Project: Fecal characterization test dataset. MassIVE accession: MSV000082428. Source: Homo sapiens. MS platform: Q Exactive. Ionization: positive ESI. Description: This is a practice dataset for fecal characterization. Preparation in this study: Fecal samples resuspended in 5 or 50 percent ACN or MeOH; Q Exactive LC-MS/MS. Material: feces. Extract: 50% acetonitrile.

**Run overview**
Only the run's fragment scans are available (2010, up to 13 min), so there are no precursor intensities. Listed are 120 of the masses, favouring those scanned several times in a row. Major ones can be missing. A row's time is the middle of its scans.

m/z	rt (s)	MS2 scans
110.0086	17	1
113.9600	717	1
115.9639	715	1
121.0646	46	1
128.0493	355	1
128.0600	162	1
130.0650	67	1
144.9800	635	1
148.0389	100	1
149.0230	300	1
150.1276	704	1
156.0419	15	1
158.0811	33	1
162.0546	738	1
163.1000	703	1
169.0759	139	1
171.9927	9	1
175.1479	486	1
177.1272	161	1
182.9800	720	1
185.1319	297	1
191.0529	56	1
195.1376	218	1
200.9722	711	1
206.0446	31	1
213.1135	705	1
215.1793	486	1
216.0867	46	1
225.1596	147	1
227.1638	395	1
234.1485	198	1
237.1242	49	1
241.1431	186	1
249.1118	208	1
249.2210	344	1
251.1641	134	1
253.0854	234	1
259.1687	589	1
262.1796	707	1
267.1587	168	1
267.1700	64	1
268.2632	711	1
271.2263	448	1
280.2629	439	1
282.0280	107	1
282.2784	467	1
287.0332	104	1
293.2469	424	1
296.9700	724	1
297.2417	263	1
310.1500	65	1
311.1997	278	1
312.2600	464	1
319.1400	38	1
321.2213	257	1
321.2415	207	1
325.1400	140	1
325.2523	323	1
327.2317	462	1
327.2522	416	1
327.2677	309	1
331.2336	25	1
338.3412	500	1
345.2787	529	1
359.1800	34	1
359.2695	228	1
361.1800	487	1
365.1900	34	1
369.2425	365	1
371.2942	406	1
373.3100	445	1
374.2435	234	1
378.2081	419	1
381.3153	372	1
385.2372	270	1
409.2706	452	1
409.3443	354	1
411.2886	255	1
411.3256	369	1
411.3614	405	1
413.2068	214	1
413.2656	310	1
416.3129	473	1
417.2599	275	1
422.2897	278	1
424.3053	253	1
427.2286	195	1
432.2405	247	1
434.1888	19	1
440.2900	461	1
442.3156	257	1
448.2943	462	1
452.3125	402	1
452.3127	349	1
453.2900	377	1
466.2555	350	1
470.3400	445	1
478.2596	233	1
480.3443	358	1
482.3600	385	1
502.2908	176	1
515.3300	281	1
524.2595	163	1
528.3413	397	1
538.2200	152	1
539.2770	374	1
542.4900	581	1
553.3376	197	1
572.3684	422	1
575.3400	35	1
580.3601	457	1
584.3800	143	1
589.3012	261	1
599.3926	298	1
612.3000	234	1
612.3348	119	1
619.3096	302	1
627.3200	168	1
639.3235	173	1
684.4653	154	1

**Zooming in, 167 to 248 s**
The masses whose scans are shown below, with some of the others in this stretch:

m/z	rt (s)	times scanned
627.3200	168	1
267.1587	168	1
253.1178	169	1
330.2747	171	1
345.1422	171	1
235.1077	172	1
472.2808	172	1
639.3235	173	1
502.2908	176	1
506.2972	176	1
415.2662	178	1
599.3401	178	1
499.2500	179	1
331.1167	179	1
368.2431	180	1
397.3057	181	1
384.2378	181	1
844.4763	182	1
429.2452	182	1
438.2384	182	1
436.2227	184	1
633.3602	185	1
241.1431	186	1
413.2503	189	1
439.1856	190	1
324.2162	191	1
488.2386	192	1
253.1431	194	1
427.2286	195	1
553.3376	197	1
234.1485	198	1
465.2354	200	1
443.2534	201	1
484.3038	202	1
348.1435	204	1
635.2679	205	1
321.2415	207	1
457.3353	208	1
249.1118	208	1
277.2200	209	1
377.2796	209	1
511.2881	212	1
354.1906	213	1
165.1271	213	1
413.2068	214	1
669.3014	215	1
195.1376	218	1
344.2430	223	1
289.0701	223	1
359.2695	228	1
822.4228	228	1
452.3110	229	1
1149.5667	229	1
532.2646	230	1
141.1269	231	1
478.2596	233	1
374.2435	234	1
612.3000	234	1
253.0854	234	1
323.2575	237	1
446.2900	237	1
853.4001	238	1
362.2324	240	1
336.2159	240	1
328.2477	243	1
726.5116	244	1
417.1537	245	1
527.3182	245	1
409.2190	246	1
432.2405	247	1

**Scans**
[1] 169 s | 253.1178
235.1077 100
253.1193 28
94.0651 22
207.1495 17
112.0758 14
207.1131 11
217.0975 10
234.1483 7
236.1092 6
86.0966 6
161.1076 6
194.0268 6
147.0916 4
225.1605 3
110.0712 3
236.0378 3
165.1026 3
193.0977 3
Ion C12H17N2O4+, likely [M+H]+ of C12H16N2O4; structure open.
Candidates for C12H16N2O4 [M+H]+, with the chance of each: 44% 3-ethyl-2,5-pyrazinedipropanoic acid, CCc1nc(CCC(=O)O)cnc1CCC(=O)O | 7% Cc1nc(CCC(=O)O)c(C)nc1CCC(=O)O | 4% O=C(O)CCCc1cnc(CCCC(=O)O)cn1 (in silico) | 45% not listed
Peak assignments: 253.1193 C12H17N2O4+ precursor | 235.1077 C12H15N2O3+ (loss of H2O) | 217.0975 C12H13N2O2+ (loss of 2 H2O) | 207.1131 C11H15N2O2+ (loss of CH2O2) | 161.1076 C10H13N2+ (loss of C2H4O4) | 147.0916 C9H11N2+ | 112.0758 C6H10NO+ | 94.0651 C6H8N+ | 86.0966 C5H12N+

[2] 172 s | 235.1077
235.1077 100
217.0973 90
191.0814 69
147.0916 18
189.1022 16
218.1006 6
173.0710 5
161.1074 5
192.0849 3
Appears at about the same time as scan 1, and the two masses fit one molecule, C12H16N2O4, as [M+H]+ there and [M+H-H2O]+ here. The ion is then C12H15N2O3+.
Peak assignments: 235.1077 C12H15N2O3+ precursor | 217.0973 C12H13N2O2+ (loss of H2O) | 191.0814 C10H11N2O2+ (loss of C2H4O) | 189.1022 C11H13N2O+ (loss of CH2O2) | 173.0710 C10H9N2O+ (loss of C2H6O2) | 161.1074 C10H13N2+ (loss of C2H2O3) | 147.0916 C9H11N2+ (loss of C3H4O3)

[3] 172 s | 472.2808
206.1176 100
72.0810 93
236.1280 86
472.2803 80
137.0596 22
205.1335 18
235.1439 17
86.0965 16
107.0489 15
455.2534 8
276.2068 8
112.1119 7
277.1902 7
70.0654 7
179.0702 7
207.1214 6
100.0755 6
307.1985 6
Ion C26H38N3O5+, likely [M+H]+ of C26H37N3O5; structure open.
Candidates for C26H37N3O5 [M+H]+, with the chance of each: 12% COc1cc(CCC(=O)NCCCN(CCCCN)C(=O)CCc2ccc(O)cc2)ccc1O (in silico) | 5% COc1cc(CCC(=O)N(CCCCN)CCCNC(=O)CCc2ccc(O)cc2)ccc1O (in silico) | 83% not listed
Peak assignments: 472.2803 C26H38N3O5+ precursor | 455.2534 C26H35N2O5+ (loss of NH3) | 277.1902 C16H25N2O2+ | 276.2068 C16H26N3O+ | 236.1280 C13H18NO3+ | 235.1439 C13H19N2O2+ | 206.1176 C12H16NO2+ | 205.1335 C12H17N2O+ | 179.0702 C10H11O3+ | 137.0596 C8H9O2+ | 112.1119 C7H14N+ | 107.0489 C7H7O+ | 100.0755 C5H10NO+ | 86.0965 C5H12N+ | 72.0810 C4H10N+ | 70.0654 C4H8N+

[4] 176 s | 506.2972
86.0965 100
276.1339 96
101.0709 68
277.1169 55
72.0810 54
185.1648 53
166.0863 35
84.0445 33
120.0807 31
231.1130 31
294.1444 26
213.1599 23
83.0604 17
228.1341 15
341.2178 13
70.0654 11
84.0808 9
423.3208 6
Ion C25H40N5O6+, likely [M+H]+ of C25H39N5O6; structure open.
Candidates for C25H39N5O6 [M+H]+, with the chance of each: 20% CCC(C)C(N)C(=O)NC(C(=O)NC(CCC(N)=O)C(=O)NC(Cc1ccccc1)C(=O)O)C(C)C (in silico) | 80% not listed
Peak assignments: 341.2178 C16H29N4O4+ | 294.1444 C14H20N3O4+ | 277.1169 C12H15N5O3+• | 276.1339 C14H18N3O3+ | 231.1130 C13H15N2O2+ | 228.1341 C10H18N3O3+ | 213.1599 C11H21N2O2+ | 185.1648 C10H21N2O+ | 166.0863 C9H12NO2+ | 120.0807 C8H10N+ | 101.0709 C4H9N2O+ | 86.0965 C5H12N+ | 84.0808 C5H10N+ | 84.0445 C4H6NO+ | 83.0604 C4H7N2+ | 72.0810 C4H10N+ | 70.0654 C4H8N+

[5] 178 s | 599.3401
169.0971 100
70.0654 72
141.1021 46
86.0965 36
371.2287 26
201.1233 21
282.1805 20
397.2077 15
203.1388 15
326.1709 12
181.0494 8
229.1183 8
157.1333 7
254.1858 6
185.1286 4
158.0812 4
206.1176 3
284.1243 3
Ion C27H47N6O9+, likely [M+H]+ of C27H46N6O9; structure open.
Peak assignments: 397.2077 C18H29N4O6+ | 326.1709 C15H24N3O5+ | 282.1805 C14H24N3O3+ | 254.1858 C13H24N3O2+ | 229.1183 C10H17N2O4+ | 203.1388 C9H19N2O3+ | 201.1233 C9H17N2O3+ | 185.1286 C9H17N2O2+ | 181.0494 C9H9O4+ | 169.0971 C8H13N2O2+ | 157.1333 C8H17N2O+ | 141.1021 C7H13N2O+ | 86.0965 C5H12N+ | 70.0654 C4H8N+

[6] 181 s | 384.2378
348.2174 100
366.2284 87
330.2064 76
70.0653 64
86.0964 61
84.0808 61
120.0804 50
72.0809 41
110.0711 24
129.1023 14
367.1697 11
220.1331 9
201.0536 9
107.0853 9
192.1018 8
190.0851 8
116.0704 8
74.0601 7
Ion formula C20H34NO6+; adduct and structure open.
Peak assignments: 366.2284 C20H32NO5+ (loss of H2O) | 348.2174 C20H30NO4+ (loss of 2 H2O) | 330.2064 C20H28NO3+ (loss of 3 H2O) | 220.1331 C13H18NO2+ | 201.0536 C12H9O3+ | 192.1018 C11H14NO2+ | 120.0804 C8H10N+ | 116.0704 C5H10NO2+ | 107.0853 C8H11+ | 86.0964 C5H12N+ | 84.0808 C5H10N+ | 74.0601 C3H8NO+ | 72.0809 C4H10N+ | 70.0653 C4H8N+

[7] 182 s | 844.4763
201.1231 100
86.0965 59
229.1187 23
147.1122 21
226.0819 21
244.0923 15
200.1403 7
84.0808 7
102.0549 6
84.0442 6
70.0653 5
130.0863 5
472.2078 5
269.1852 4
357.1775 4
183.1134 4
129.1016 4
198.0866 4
Ion C37H66N9O13+, likely [M+H]+ of C37H65N9O13; structure open.
Peak assignments: 269.1852 C14H25N2O3+ | 244.0923 C9H14N3O5+ | 226.0819 C9H12N3O4+ | 201.1231 C9H17N2O3+ | 183.1134 C9H15N2O2+ | 147.1122 C6H15N2O2+ | 130.0863 C6H12NO2+ | 102.0549 C4H8NO2+ | 86.0965 C5H12N+ | 84.0808 C5H10N+ | 84.0442 C4H6NO+ | 70.0653 C4H8N+

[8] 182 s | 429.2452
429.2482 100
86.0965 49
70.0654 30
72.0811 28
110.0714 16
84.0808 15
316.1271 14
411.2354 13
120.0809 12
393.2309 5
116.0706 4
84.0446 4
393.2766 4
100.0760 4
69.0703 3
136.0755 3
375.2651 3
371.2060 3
Mass differences fit H2O to 411.2354. Candidate ion formulas, none certain: C18H33N6O6+, score 0.57. The first would be C18H32N6O6 as [M+H]+. Under C18H33N6O6+: peaks explained: 411.2354 C18H31N6O5+, 136.0755 C8H10NO+, 120.0809 C8H10N+, 116.0706 C5H10NO2+, 110.0714 C5H8N3+, 100.0760 C5H10NO+, 86.0965 C5H12N+, 84.0808 C5H10N+, 84.0446 C4H6NO+, 72.0811 C4H10N+, 70.0654 C4H8N+, 69.0703 C5H9+. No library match.

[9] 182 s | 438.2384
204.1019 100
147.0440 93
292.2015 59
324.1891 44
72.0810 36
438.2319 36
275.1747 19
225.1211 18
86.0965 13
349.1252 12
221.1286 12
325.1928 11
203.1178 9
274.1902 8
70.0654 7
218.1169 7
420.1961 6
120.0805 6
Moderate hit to Dicoumaroyl Spermidine, O=C(C=Cc1ccc(O)cc1)NCCCCNCCCNC(=O)C=Cc1ccc(O)cc1; C25H31N3O4 as [M+H]+. The formula is firmer than the structure.
Peak assignments: 292.2015 C16H26N3O2+ | 275.1747 C16H23N2O2+ | 221.1286 C12H17N2O2+ | 204.1019 C12H14NO2+ | 203.1178 C12H15N2O+ | 147.0440 C9H7O2+ | 72.0810 C4H10N+

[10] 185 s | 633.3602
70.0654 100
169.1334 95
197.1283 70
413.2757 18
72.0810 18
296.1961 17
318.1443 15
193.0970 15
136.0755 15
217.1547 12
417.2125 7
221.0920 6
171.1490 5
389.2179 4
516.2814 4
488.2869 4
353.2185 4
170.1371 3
Ion C31H49N6O8+, likely [M+H]+ of C31H48N6O8; structure open. Class: Polypeptides.
Candidates for C31H48N6O8 [M+H]+, with the chance of each: 22% CC(C)C(NC(=O)C(NC(=O)C(NC(=O)C1CCCN1C(=O)C(Cc1ccc(O)cc1)NC(=O)CN)C(C)C)C(C)C)C(=O)O (in silico) | 78% not listed
Peak assignments: 516.2814 C26H38N5O6+ | 417.2125 C21H29N4O5+ | 413.2757 C20H37N4O5+ | 318.1443 C16H20N3O4+ | 296.1961 C15H26N3O3+ | 221.0920 C11H13N2O3+ | 217.1547 C10H21N2O3+ | 197.1283 C10H17N2O2+ | 193.0970 C10H13N2O2+ | 171.1490 C9H19N2O+ | 169.1334 C9H17N2O+ | 136.0755 C8H10NO+ | 72.0810 C4H10N+ | 70.0654 C4H8N+

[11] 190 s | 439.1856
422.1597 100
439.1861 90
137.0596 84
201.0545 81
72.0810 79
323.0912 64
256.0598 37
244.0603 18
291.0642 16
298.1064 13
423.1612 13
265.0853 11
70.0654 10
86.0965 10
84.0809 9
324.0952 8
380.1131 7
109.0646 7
Tentative composition C24H27N2O6+.
Peak assignments: 439.1861 C24H27N2O6+ precursor | 422.1597 C24H24NO6+ (loss of NH3) | 380.1131 C21H18NO6+ (loss of C3H9N) | 323.0912 C19H15O5+ | 298.1064 C17H16NO4+ | 291.0642 C18H11O4+ | 265.0853 C17H13O3+ | 256.0598 C14H10NO4+ | 244.0603 C13H10NO4+ | 201.0545 C12H9O3+ | 137.0596 C8H9O2+ | 109.0646 C7H9O+ | 86.0965 C5H12N+ | 84.0809 C5H10N+ | 72.0810 C4H10N+ | 70.0654 C4H8N+

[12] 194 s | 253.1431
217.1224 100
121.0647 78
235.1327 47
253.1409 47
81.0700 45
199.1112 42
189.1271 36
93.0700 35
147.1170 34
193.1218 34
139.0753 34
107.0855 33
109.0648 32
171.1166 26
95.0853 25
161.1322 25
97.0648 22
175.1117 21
Ion formula C14H21O4+; adduct and structure open.
Peak assignments: 253.1409 C14H21O4+ precursor | 235.1327 C14H19O3+ (loss of H2O) | 217.1224 C14H17O2+ (loss of 2 H2O) | 199.1112 C14H15O+ (loss of 3 H2O) | 193.1218 C12H17O2+ (loss of C2H4O2) | 189.1271 C13H17O+ (loss of CH2O2 + H2O) | 175.1117 C12H15O+ (loss of C2H6O3) | 171.1166 C13H15+ | 161.1322 C12H17+ (loss of C2H4O4) | 147.1170 C11H15+ | 139.0753 C8H11O2+ | 121.0647 C8H9O+ | 109.0648 C7H9O+ | 107.0855 C8H11+ | 97.0648 C6H9O+ | 95.0853 C7H11+ | 93.0700 C7H9+ | 81.0700 C6H9+

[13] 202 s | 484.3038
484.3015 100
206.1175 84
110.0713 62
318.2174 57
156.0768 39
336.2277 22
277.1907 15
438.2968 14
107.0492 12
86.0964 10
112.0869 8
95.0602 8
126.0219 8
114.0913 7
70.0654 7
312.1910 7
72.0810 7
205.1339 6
Low-mass fragments fit 156.0768 C6H10N3O2+, 114.0913 C6H12NO+, 112.0869 C5H10N3+, 110.0713 C5H8N3+, 107.0492 C7H7O+, 95.0602 C5H7N2+, 86.0964 C5H12N+, 72.0810 C4H10N+, 70.0654 C4H8N+. No confident formula. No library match.

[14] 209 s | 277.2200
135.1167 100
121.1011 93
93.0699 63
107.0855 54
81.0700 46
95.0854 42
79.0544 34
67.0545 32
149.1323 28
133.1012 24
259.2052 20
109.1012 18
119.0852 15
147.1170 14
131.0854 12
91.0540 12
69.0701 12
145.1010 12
Low-mass fragments fit 69.0701 C5H9+, 67.0545 C5H7+. No confident formula. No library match.

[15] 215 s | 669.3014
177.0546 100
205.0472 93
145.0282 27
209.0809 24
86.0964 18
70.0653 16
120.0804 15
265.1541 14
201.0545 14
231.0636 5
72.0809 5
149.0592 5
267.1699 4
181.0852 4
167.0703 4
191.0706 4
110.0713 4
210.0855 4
Low-mass fragments fit 120.0804 C8H10N+, 86.0964 C5H12N+, 70.0653 C4H8N+. No confident formula. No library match.

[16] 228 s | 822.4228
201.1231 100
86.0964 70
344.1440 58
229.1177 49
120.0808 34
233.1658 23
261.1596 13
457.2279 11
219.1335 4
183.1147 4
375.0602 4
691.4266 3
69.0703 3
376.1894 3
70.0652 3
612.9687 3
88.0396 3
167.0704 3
Ion C38H60N7O13+, likely [M+H]+ of C38H59N7O13; structure open. Class: Polypeptides.
Peak assignments: 261.1596 C15H21N2O2+ | 229.1177 C10H17N2O4+ | 219.1335 C9H19N2O4+ | 201.1231 C9H17N2O3+ | 120.0808 C8H10N+ | 86.0964 C5H12N+

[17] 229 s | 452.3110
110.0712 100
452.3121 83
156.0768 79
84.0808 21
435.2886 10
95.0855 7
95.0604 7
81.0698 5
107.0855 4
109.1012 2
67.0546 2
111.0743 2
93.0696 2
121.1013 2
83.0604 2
Precursor ion composition C24H42N3O5+; no structure assigned.
Peak assignments: 452.3121 C24H42N3O5+ precursor | 156.0768 C6H10N3O2+ | 110.0712 C5H8N3+ | 95.0855 C7H11+ | 95.0604 C5H7N2+ | 84.0808 C5H10N+ | 81.0698 C6H9+

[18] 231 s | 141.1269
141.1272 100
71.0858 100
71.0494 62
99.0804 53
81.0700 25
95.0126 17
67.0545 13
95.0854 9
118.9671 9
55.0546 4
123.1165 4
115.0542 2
Ion C9H17O+, likely [M+H]+ of C9H16O; structure open.
Candidates for C9H16O [M+H]+, with the chance of each: 12% 1-Nonen-4-one, C=CCC(=O)CCCCC | 88% not listed
Peak assignments: 141.1272 C9H17O+ precursor | 99.0804 C6H11O+ (loss of C3H6) | 95.0854 C7H11+ (loss of C2H6O) | 81.0700 C6H9+ (loss of C3H8O) | 71.0858 C5H11+ (loss of C4H6O) | 71.0494 C4H7O+ (loss of C5H10) | 67.0545 C5H7+ (loss of C4H10O) | 55.0546 C4H7+ (loss of C5H10O)

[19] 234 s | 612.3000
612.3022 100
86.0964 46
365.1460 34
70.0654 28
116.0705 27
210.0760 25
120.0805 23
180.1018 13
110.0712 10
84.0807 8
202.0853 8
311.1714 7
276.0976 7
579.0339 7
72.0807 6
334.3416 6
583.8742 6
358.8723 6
Low-mass fragments fit 120.0805 C8H10N+, 116.0705 C5H10NO2+, 110.0712 C5H8N3+, 86.0964 C5H12N+, 84.0807 C5H10N+, 72.0807 C4H10N+, 70.0654 C4H8N+. No confident formula. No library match.

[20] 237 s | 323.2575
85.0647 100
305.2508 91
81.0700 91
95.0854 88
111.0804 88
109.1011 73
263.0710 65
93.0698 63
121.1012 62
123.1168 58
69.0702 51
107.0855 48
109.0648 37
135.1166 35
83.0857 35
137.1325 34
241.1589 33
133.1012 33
Ion formula C20H35O3+; adduct and structure open.
Peak assignments: 137.1325 C10H17+ | 135.1166 C10H15+ | 133.1012 C10H13+ | 123.1168 C9H15+ | 121.1012 C9H13+ | 111.0804 C7H11O+ | 109.1011 C8H13+ | 109.0648 C7H9O+ | 107.0855 C8H11+ | 95.0854 C7H11+ | 93.0698 C7H9+ | 85.0647 C5H9O+ | 83.0857 C6H11+ | 81.0700 C6H9+ | 69.0702 C5H9+

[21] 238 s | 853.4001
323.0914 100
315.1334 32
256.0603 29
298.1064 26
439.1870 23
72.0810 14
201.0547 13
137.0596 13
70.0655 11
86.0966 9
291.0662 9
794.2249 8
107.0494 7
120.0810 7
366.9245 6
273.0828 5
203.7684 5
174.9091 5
Low-mass fragments fit 120.0810 C8H10N+, 107.0494 C7H7O+, 86.0966 C5H12N+, 72.0810 C4H10N+, 70.0655 C4H8N+. No confident formula. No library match.

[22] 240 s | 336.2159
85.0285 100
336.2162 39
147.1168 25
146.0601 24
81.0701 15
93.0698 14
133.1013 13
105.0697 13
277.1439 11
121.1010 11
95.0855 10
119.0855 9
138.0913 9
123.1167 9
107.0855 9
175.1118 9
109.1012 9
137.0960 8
Ion formula C19H30NO4+; adduct and structure open.
Peak assignments: 336.2162 C19H30NO4+ precursor | 277.1439 C16H21O4+ (loss of C3H9N) | 175.1118 C12H15O+ | 147.1168 C11H15+ | 146.0601 C9H8NO+ | 138.0913 C8H12NO+ | 137.0960 C9H13O+ | 133.1013 C10H13+ | 123.1167 C9H15+ | 121.1010 C9H13+ | 119.0855 C9H11+ | 109.1012 C8H13+ | 107.0855 C8H11+ | 105.0697 C8H9+ | 95.0855 C7H11+ | 93.0698 C7H9+ | 85.0285 C4H5O2+ | 81.0701 C6H9+

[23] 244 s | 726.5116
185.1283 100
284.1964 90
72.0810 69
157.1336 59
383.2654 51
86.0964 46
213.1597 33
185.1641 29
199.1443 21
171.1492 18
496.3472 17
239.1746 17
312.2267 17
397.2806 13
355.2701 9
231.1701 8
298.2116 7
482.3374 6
Ion C36H68N7O8+, likely [M+H]+ of C36H67N7O8; structure open.
Peak assignments: 355.2701 C18H35N4O3+ | 312.2267 C14H28N6O2+• | 298.2116 C15H28N3O3+ | 284.1964 C14H26N3O3+ | 239.1746 C13H23N2O2+ | 231.1701 C11H23N2O3+ | 213.1597 C11H21N2O2+ | 199.1443 C10H19N2O2+ | 185.1641 C10H21N2O+ | 185.1283 C9H17N2O2+ | 171.1492 C9H19N2O+ | 157.1336 C8H17N2O+ | 86.0964 C5H12N+ | 72.0810 C4H10N+

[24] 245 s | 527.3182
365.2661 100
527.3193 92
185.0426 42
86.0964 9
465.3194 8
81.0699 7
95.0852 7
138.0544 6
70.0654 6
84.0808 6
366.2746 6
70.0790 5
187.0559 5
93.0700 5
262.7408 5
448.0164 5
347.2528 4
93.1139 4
Ion C26H48NaO9+, likely [M+Na]+ of C26H48O9; structure open.
Peak assignments: 527.3193 C26H48NaO9+ precursor | 465.3194 C25H46NaO6+ (loss of CH2O3) | 365.2661 C20H38NaO4+ | 185.0426 C6H10NaO5+ | 95.0852 C7H11+ | 93.0700 C7H9+ | 81.0699 C6H9+

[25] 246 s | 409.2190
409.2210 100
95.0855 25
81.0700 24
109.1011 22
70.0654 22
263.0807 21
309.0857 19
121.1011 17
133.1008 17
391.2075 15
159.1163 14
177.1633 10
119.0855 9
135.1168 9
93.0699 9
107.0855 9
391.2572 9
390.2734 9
Low-mass fragments fit 159.1163 C12H15+, 135.1168 C10H15+, 133.1008 C10H13+, 121.1011 C9H13+, 119.0855 C9H11+, 109.1011 C8H13+, 107.0855 C8H11+, 95.0855 C7H11+, 93.0699 C7H9+, 81.0700 C6H9+, 70.0654 C4H8N+. Candidate ion formulas, none certain: C17H33N2O9+, score 0.27. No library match.

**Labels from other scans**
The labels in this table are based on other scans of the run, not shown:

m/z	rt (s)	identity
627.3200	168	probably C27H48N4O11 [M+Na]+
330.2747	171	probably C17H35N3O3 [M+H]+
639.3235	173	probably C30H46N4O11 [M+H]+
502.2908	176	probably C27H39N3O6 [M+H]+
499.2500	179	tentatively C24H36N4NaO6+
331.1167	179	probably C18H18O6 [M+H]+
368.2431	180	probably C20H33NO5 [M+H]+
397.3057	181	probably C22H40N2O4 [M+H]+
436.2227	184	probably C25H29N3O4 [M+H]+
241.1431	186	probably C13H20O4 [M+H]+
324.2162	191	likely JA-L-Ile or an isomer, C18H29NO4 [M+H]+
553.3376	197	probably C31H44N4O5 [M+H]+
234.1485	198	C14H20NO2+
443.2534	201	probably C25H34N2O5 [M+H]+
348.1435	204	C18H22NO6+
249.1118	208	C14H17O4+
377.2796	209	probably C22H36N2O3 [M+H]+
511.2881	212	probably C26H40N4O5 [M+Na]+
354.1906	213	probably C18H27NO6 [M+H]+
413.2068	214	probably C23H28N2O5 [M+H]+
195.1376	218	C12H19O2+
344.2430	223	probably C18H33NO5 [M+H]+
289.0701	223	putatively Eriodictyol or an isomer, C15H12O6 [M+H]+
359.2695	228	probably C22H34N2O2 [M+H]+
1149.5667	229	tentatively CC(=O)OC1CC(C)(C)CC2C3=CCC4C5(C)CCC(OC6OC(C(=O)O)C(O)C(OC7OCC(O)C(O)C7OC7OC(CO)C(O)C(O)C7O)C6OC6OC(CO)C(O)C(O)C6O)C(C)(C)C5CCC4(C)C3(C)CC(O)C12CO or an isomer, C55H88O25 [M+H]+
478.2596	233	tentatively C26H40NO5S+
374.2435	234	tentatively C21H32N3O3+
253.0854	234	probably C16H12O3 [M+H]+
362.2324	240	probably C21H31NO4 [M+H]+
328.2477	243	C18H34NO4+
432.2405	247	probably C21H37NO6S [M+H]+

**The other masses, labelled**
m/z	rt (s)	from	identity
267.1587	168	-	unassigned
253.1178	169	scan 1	probably C12H16N2O4 [M+H]+
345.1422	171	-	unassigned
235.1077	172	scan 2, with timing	probably [M+H-H2O]+ of the molecule that gives 253.1178 (C12H16N2O4)
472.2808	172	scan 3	probably C26H37N3O5 [M+H]+
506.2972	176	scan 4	probably C25H39N5O6 [M+H]+
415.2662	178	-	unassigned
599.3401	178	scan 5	probably C27H46N6O9 [M+H]+
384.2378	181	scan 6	C20H34NO6+
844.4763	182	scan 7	probably C37H65N9O13 [M+H]+
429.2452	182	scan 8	unassigned
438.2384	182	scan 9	tentatively Dicoumaroyl Spermidine or an isomer, C25H31N3O4 [M+H]+
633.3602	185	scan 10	probably C31H48N6O8 [M+H]+
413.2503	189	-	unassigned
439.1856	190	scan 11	tentatively C24H27N2O6+
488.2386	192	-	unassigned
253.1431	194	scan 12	C14H21O4+
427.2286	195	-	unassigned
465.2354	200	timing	probably [M+Na]+ of the molecule that gives 443.2534 (C25H34N2O5)
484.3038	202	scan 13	unassigned
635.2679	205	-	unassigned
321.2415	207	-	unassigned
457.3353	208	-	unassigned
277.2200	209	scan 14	unassigned
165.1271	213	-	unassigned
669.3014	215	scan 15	unassigned
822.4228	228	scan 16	probably C38H59N7O13 [M+H]+
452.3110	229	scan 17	C24H42N3O5+
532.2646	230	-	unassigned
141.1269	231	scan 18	probably C9H16O [M+H]+
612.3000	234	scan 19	unassigned
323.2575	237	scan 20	C20H35O3+
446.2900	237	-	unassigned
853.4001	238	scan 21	unassigned
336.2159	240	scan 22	C19H30NO4+
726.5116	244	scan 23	probably C36H67N7O8 [M+H]+
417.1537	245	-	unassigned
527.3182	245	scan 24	probably C26H48O9 [M+Na]+
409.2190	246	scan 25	unassigned

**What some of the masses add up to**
- At 169 s, 2 masses probably come from one molecule, C12H16N2O4: 253.1178 [M+H]+ and 235.1077 [M+H-H2O]+.
- At 201 s, 2 masses probably come from one molecule, C25H34N2O5: 443.2534 [M+H]+ and 465.2354 [M+Na]+.